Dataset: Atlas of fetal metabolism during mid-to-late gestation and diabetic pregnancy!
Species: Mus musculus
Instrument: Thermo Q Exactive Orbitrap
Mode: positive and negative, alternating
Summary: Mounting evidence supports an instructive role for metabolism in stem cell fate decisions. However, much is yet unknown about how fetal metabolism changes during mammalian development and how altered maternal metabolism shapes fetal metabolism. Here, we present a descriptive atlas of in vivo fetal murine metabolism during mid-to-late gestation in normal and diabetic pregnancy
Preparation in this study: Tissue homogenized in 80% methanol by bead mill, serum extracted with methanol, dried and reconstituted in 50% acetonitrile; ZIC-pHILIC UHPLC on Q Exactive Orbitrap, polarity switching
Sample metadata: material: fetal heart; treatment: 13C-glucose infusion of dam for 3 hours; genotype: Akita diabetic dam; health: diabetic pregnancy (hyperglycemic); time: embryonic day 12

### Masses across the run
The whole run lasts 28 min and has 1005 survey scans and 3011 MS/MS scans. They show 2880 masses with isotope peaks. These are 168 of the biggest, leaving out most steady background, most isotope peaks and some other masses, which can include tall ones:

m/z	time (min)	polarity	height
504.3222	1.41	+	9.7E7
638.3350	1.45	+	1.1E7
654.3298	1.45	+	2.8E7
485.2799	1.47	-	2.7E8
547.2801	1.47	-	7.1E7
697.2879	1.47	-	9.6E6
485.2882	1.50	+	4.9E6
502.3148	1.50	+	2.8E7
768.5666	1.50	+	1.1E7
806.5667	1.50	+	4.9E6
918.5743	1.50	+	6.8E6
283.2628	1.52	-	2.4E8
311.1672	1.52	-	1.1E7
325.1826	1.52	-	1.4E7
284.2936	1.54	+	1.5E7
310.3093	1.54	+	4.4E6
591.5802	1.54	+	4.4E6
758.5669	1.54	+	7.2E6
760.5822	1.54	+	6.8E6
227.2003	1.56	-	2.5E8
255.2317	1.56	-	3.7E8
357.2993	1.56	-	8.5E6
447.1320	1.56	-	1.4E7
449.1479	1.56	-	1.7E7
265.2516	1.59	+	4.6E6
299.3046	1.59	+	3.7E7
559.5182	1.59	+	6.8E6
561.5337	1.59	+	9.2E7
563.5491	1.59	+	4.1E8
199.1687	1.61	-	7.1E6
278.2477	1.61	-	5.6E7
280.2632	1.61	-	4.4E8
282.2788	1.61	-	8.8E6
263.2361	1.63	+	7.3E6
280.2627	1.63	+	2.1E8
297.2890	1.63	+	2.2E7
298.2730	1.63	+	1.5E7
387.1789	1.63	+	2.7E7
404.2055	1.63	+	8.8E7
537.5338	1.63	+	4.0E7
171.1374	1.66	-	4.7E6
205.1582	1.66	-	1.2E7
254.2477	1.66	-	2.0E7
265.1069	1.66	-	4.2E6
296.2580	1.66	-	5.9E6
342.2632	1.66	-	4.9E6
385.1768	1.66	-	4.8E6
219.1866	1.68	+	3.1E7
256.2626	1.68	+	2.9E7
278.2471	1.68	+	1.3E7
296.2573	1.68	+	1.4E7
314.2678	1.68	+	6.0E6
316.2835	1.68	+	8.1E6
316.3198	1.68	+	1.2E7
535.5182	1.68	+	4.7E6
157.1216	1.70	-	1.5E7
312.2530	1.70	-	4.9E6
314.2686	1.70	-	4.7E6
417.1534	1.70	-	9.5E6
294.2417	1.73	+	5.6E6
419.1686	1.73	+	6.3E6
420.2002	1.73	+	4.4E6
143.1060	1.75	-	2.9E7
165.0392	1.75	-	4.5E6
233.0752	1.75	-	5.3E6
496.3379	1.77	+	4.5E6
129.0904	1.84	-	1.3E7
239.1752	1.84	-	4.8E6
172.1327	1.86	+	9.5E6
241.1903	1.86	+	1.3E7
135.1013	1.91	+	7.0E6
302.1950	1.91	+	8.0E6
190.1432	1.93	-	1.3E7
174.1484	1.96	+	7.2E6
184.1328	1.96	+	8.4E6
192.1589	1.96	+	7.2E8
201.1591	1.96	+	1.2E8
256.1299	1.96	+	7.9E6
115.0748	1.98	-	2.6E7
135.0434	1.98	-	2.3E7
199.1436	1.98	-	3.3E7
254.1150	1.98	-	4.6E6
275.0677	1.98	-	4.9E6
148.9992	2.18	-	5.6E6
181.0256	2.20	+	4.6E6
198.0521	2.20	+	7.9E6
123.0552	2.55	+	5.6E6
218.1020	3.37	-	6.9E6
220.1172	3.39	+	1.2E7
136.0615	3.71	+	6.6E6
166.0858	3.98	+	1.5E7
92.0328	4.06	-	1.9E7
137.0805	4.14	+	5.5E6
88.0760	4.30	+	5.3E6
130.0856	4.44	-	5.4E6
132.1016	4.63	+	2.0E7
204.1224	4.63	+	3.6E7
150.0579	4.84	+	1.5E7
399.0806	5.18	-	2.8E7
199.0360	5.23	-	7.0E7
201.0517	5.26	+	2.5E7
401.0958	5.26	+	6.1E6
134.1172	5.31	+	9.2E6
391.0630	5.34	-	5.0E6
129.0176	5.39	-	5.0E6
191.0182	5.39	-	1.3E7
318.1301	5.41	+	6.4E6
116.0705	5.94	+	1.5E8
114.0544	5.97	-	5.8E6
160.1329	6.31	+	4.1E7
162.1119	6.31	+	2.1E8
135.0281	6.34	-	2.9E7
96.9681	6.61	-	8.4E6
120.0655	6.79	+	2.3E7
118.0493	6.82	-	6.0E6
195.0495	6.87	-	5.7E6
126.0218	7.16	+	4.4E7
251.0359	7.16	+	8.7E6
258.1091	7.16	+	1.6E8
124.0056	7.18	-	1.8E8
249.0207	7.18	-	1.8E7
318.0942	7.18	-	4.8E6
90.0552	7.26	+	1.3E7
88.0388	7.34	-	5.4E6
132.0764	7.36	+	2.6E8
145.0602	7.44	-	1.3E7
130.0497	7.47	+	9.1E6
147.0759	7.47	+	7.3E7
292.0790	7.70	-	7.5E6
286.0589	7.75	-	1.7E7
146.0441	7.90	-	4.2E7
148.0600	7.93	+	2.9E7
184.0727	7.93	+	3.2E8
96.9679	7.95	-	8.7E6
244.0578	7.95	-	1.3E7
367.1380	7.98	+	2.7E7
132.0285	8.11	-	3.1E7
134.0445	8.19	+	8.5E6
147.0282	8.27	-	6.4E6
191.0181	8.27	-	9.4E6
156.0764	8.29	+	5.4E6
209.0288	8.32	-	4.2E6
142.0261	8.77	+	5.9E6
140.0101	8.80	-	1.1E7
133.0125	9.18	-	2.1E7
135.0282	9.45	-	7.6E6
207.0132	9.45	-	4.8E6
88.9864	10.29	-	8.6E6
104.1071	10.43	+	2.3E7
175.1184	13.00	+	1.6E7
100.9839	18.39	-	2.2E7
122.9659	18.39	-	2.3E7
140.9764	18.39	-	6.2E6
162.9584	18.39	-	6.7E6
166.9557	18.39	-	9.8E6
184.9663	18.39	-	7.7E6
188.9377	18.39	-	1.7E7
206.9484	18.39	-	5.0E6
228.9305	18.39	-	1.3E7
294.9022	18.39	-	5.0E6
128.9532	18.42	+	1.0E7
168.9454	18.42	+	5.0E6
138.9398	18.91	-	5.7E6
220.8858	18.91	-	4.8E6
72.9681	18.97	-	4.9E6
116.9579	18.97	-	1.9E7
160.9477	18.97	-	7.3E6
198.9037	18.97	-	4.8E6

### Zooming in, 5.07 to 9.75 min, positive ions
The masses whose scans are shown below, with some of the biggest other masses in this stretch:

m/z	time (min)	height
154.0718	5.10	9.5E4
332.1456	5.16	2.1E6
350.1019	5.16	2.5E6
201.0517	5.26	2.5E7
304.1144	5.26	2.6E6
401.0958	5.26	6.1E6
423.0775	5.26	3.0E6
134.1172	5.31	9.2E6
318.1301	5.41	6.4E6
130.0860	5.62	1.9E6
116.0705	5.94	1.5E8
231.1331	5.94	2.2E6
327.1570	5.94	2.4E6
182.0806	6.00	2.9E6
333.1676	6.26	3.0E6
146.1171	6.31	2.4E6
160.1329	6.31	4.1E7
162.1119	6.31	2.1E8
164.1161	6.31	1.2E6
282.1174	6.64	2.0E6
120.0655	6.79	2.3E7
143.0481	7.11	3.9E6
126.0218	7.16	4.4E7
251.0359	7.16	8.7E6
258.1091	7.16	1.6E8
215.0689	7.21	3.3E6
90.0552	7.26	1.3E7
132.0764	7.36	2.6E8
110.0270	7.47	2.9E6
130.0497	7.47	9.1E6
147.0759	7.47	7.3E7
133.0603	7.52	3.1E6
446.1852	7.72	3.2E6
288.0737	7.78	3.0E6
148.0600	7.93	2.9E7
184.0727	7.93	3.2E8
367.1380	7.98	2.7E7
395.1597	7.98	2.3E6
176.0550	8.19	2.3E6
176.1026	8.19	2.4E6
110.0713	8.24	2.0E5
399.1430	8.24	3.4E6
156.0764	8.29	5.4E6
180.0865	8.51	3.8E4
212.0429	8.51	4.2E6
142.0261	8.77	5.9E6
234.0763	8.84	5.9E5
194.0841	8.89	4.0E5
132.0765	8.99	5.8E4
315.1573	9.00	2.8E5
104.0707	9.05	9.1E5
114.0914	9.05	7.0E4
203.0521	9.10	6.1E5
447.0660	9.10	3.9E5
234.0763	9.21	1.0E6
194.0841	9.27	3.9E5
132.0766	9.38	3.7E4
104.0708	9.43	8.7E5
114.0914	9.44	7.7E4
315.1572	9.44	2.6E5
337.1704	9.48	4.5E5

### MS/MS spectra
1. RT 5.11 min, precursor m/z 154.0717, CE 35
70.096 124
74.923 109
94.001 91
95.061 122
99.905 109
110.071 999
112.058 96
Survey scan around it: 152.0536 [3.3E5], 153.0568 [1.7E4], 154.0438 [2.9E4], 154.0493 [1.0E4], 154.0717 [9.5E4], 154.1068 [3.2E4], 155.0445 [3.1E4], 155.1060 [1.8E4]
Ion C5H8N5O+, likely [M+H]+ of C5H7N5O; structure open.

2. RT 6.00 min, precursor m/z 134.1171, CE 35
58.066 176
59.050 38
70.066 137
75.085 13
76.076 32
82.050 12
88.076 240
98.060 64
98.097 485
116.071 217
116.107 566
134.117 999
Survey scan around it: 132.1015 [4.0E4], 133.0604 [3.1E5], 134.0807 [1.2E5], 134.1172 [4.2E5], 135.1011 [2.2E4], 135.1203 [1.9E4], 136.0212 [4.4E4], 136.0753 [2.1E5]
[M+H]+ of C6H15NO2, probably Diisopropanolamine, CC(O)CNCC(C)O. Estimated probability 0.85.
Candidates for C6H15NO2 [M+H]+, with the chance of each: Diisopropanolamine, CC(O)CNCC(C)O (85%); not listed (15%)
Peak assignments: 134.117 = C6H16NO2+ precursor; 116.107 = C6H14NO+ (H2O lost); 98.097 = C6H12N+ (2 H2O lost); 88.076 = C4H10NO+ (C2H6O lost); 76.076 = C3H10NO+ (C3H6O lost); 70.066 = C4H8N+; 59.050 = C3H7O+ (C3H9NO lost); 58.066 = C3H8N+ (C3H8O2 lost)

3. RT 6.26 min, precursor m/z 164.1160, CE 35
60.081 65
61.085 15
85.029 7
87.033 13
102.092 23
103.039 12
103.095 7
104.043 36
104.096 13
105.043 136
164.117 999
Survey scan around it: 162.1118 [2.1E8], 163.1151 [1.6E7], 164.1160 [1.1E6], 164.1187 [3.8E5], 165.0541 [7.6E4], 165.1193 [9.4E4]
Precursor loses C3H9N to 105.043. Small ions: 102.092 C5H12NO+, 60.081 C3H10N+. No formula scored well. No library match.

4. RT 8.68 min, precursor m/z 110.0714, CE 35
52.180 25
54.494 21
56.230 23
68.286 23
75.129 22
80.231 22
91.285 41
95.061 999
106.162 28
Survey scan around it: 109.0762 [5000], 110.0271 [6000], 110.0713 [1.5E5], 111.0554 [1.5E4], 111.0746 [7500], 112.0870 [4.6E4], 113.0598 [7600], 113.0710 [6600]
Tentative composition C5H8N3+. A better scan would help confirm this.

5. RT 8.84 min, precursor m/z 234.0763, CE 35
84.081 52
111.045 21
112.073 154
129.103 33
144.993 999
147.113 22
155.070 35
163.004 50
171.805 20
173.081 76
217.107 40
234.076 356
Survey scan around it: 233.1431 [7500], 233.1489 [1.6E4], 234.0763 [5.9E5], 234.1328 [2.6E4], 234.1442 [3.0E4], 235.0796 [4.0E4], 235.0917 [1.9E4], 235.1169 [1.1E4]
Tentatively C[N+](C)(CCO)CCCS(=O)(=O)[O-] (C7H17NO4S, [M+Na]+). Estimated probability 0.58.
Candidates for C7H17NO4S [M+Na]+, with the chance of each: C[N+](C)(CCO)CCCS(=O)(=O)[O-] (58%); not listed (42%)
Peak assignments: 234.076 = C7H17NNaO4S+ precursor; 163.004 = C3H8NaO4S+ (C4H9N lost); 144.993 = C3H6NaO3S+ (C4H11NO lost); 112.073 = C4H11NNaO+; 84.081 = C5H10N+

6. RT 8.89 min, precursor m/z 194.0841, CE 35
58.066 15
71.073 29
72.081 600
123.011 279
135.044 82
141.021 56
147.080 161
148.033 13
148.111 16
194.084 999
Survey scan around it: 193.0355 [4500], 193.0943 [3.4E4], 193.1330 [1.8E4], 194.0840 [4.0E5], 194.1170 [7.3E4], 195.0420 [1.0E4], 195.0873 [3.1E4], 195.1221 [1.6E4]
Tentative composition C7H16NO3S+. Estimated probability 0.77.
Peak assignments: 194.084 = C7H16NO3S+ precursor; 123.011 = C3H7O3S+ (C4H9N lost); 72.081 = C4H10N+

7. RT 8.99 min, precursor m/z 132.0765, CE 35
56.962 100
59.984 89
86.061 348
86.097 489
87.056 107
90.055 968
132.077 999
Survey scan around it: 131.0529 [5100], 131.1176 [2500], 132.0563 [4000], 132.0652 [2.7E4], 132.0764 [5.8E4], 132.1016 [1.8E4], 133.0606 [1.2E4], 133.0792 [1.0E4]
Precursor loses CH3NO to 87.056. Small ions: 90.055 C3H8NO2+, 87.056 C3H7N2O+, 86.061 C4H8NO+. No formula scored well. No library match.

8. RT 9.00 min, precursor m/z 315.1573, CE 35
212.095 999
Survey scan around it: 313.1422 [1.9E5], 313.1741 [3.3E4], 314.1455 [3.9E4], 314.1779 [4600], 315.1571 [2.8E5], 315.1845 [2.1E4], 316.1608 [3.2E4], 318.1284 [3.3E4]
Formula candidates: C13H24N4O3P+, score 0.16. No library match.

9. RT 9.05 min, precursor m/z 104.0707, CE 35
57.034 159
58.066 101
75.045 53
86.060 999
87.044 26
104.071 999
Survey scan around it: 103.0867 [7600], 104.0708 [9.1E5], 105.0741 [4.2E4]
Tentatively 3-aminoisobutanoic acid, CC(CN)C(=O)O (C4H9NO2, [M+H]+). Estimated probability 0.62.
Candidates for C4H9NO2 [M+H]+, with the chance of each: 3-aminoisobutanoic acid, CC(CN)C(=O)O (62%); not listed (38%)
Peak assignments: 104.071 = C4H10NO2+ precursor; 86.060 = C4H8NO+ (H2O lost); 75.045 = C3H7O2+ (CH3N lost); 58.066 = C3H8N+ (CH2O2 lost); 57.034 = C3H5O+ (CH5NO lost)

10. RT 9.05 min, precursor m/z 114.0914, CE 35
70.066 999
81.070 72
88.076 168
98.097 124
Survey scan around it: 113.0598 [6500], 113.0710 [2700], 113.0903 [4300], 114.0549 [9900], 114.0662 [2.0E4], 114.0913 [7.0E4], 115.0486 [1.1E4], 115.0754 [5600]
Ion C6H12NO+, likely [M+H]+ of C6H11NO; structure open. Estimated probability 0.82.
Candidates for C6H13NO2 [M+H-H2O]+, with the chance of each: 4-(2-Hydroxyethyl)morpholine, OCCN1CCOCC1 (10%); not listed (90%)
Peak assignments: 88.076 = C4H10NO+ (C2H2 lost); 70.066 = C4H8N+ (C2H4O lost)

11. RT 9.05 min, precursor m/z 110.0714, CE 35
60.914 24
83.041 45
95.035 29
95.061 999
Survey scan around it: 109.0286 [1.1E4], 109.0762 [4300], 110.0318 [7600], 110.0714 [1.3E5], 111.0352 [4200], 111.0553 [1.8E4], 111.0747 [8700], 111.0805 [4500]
Tentative composition C5H8N3+. A better scan would help confirm this.

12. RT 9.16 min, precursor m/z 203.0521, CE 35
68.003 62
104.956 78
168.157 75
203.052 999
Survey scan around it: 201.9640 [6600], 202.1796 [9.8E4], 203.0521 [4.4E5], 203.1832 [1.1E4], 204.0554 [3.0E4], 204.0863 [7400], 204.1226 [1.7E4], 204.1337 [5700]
Tentative composition C6H12NaO6+. This ion alone may not settle the call.

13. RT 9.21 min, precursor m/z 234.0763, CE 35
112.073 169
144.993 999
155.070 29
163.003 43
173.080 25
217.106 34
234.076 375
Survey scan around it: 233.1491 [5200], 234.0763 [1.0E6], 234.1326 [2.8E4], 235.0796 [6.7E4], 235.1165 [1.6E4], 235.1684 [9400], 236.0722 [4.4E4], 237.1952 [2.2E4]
Ion C7H17NNaO4S+, likely [M+Na]+ of C7H17NO4S; structure open. Estimated probability 0.87. Likely class: Organic sulfonic acids and derivatives.
Candidates for C7H17NO4S [M+Na]+, with the chance of each: C[N+](C)(CCO)CCCS(=O)(=O)[O-] (32%); not listed (68%)
Peak assignments: 234.076 = C7H17NNaO4S+ precursor; 163.003 = C3H8NaO4S+ (C4H9N lost); 144.993 = C3H6NaO3S+ (C4H11NO lost); 112.073 = C4H11NNaO+

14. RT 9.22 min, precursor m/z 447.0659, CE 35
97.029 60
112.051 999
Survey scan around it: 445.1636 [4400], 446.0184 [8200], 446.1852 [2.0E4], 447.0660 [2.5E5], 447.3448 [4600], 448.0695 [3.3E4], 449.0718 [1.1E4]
Likely Cdp-ethanolamine, NCCOP(=O)(O)OP(=O)(O)OCC1OC(n2ccc(N)nc2=O)C(O)C1O or a close isomer (C11H20N4O11P2, [M+H]+). Estimated probability 0.83.
Candidates for C11H20N4O11P2 [M+H]+, with the chance of each: Cdp-ethanolamine, NCCOP(=O)(O)OP(=O)(O)OCC1OC(n2ccc(N)nc2=O)C(O)C1O (50%); NCCOP(=O)(OCC1OC(n2ccc(N)nc2=O)C(O)C1O)OP(=O)(O)O (4%); not listed (46%)
Peak assignments: 112.051 = C4H6N3O+; 97.029 = C5H5O2+

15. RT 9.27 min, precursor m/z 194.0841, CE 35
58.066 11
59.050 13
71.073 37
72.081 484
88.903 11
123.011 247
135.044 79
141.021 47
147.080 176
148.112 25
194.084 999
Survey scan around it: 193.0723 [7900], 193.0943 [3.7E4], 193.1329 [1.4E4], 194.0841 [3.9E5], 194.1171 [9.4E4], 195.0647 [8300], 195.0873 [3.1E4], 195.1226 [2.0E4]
Tentative composition C7H16NO3S+. Estimated probability 0.77.
Peak assignments: 194.084 = C7H16NO3S+ precursor; 123.011 = C3H7O3S+ (C4H9N lost); 72.081 = C4H10N+

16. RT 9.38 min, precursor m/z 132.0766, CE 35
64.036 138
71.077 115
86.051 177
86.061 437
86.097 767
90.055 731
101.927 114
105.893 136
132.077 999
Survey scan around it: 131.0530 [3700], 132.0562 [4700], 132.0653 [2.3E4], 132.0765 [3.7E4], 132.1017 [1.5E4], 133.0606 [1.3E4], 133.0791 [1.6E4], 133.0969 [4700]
Small ions: 90.055 C3H8NO2+, 86.061 C4H8NO+. No formula scored well. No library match. The spectrum may be mixed.

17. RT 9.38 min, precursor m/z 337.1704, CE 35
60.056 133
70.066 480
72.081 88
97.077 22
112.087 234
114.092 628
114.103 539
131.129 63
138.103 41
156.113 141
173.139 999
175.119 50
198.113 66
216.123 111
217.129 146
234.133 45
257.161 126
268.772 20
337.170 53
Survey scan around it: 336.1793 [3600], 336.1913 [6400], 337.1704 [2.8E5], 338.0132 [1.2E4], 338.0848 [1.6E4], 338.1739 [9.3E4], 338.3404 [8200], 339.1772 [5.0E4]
Small ions: 173.139 C7H17N4O+, 156.113 C7H14N3O+, 131.129 C5H15N4+, 114.103 C5H12N3+, 114.092 C6H12NO+, 112.087 C5H10N3+, 72.081 C4H10N+, 70.066 C4H8N+. No formula scored well. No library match.

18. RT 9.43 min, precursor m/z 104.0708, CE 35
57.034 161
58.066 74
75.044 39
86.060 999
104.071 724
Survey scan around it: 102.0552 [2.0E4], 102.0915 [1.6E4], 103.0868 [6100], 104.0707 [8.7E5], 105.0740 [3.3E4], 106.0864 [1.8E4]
Tentatively 3-aminoisobutanoic acid, CC(CN)C(=O)O (C4H9NO2, [M+H]+). Estimated probability 0.62.
Candidates for C4H9NO2 [M+H]+, with the chance of each: 3-aminoisobutanoic acid, CC(CN)C(=O)O (62%); not listed (38%)
Peak assignments: 104.071 = C4H10NO2+ precursor; 86.060 = C4H8NO+ (H2O lost); 58.066 = C3H8N+ (CH2O2 lost); 57.034 = C3H5O+ (CH5NO lost)

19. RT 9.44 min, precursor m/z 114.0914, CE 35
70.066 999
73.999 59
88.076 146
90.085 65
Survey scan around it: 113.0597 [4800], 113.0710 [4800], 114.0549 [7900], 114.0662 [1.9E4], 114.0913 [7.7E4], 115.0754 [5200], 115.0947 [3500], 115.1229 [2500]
Tentative composition C6H12NO+. Estimated probability 0.78.
Candidates for C6H11NO [M+H]+, with the chance of each: 2,4,5-trimethyl-2,5-dihydro-1,3-oxazole, CC1=NC(C)OC1C (14%); not listed (86%)
Peak assignments: 88.076 = C4H10NO+ (C2H2 lost); 70.066 = C4H8N+ (C2H4O lost)

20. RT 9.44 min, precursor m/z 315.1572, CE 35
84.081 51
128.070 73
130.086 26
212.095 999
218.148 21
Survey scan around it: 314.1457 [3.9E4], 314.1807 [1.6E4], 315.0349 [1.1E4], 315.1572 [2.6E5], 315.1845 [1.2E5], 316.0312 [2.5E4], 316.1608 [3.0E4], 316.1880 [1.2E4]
Small ions: 84.081 C5H10N+. Formula candidates: C13H24N4O3P+, score 0.35. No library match.

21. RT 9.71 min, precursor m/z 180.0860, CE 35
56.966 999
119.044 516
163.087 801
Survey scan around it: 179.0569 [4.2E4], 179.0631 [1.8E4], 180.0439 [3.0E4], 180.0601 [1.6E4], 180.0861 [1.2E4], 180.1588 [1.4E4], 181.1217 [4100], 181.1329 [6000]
Tentative composition C6H14NO5+. A better scan would help confirm this. Much of the strong signal is not assigned to this ion. The spectrum may be mixed.

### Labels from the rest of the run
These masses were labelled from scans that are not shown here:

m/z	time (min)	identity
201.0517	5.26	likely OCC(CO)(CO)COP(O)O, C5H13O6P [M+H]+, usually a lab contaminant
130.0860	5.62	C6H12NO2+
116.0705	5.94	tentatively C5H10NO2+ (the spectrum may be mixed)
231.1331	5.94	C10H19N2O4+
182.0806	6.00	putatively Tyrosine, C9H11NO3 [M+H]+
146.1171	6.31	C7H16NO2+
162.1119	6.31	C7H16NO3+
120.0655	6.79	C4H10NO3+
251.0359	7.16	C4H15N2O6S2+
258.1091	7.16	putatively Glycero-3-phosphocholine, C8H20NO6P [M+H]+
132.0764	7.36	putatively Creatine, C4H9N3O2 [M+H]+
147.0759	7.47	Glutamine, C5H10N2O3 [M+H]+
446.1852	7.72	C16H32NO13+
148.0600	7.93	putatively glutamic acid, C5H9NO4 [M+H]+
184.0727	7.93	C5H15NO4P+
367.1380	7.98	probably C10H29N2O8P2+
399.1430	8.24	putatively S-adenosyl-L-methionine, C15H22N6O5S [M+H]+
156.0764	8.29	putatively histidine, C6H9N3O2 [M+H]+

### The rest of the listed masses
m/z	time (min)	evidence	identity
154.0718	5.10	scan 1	probably C5H7N5O [M+H]+
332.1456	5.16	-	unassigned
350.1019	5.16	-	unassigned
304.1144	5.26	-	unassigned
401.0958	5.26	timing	probably [2M+H]+ of the molecule that gives 201.0517 (likely OCC(CO)(CO)COP(O)O), usually a lab contaminant
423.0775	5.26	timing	probably [2M+Na]+ of the molecule that gives 201.0517 (likely OCC(CO)(CO)COP(O)O), usually a lab contaminant
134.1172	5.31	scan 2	likely Diisopropanolamine, C6H15NO2 [M+H]+, usually a lab contaminant
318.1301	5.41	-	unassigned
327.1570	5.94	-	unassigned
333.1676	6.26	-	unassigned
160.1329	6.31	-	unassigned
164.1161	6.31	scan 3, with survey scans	probably an isotope peak of 162.1119
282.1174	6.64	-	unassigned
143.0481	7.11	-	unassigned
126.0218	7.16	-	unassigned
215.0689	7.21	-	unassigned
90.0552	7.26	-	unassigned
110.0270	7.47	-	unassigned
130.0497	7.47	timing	probably [M+H-NH3]+ of the molecule that gives 147.0759 (Glutamine)
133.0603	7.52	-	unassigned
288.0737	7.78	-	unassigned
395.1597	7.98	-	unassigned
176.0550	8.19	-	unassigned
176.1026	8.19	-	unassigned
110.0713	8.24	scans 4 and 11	tentatively C5H8N3+
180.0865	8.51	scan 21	tentatively C6H14NO5+ (the spectrum may be mixed)
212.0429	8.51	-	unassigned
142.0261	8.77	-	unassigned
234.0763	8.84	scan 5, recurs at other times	tentatively C[N+](C)(CCO)CCCS(=O)(=O)[O-], C7H17NO4S [M+Na]+, usually a lab contaminant (perhaps background, or a peak's tail)
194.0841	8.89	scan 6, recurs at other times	tentatively C7H16NO3S+ (perhaps background, or a peak's tail)
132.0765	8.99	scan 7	unassigned
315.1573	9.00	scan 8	unassigned
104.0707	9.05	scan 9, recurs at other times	tentatively 3-aminoisobutanoic acid, C4H9NO2 [M+H]+ (perhaps background, or a peak's tail)
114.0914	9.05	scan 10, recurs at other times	probably C6H11NO [M+H]+ (perhaps background, or a peak's tail)
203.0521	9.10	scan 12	tentatively C6H12NaO6+
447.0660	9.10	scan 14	likely Cdp-ethanolamine or an isomer, C11H20N4O11P2 [M+H]+
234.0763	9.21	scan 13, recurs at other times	probably C7H17NO4S [M+Na]+ (perhaps background, or a peak's tail)
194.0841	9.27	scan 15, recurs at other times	tentatively C7H16NO3S+ (perhaps background, or a peak's tail)
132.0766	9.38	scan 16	unassigned
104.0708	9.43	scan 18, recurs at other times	tentatively 3-aminoisobutanoic acid, C4H9NO2 [M+H]+ (perhaps background, or a peak's tail)
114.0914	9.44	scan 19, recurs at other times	tentatively C6H12NO+ (perhaps background, or a peak's tail)
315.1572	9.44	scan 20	unassigned
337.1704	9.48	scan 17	unassigned

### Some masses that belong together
- At 5.26 min, 3 masses probably come from one molecule, likely OCC(CO)(CO)COP(O)O (C5H13O6P), usually a lab contaminant: 201.0517 [M+H]+, 401.0958 [2M+H]+ and 423.0775 [2M+Na]+.
- At 7.47 min, 2 masses probably come from one molecule, Glutamine (C5H10N2O3): 147.0759 [M+H]+ and 130.0497 [M+H-NH3]+.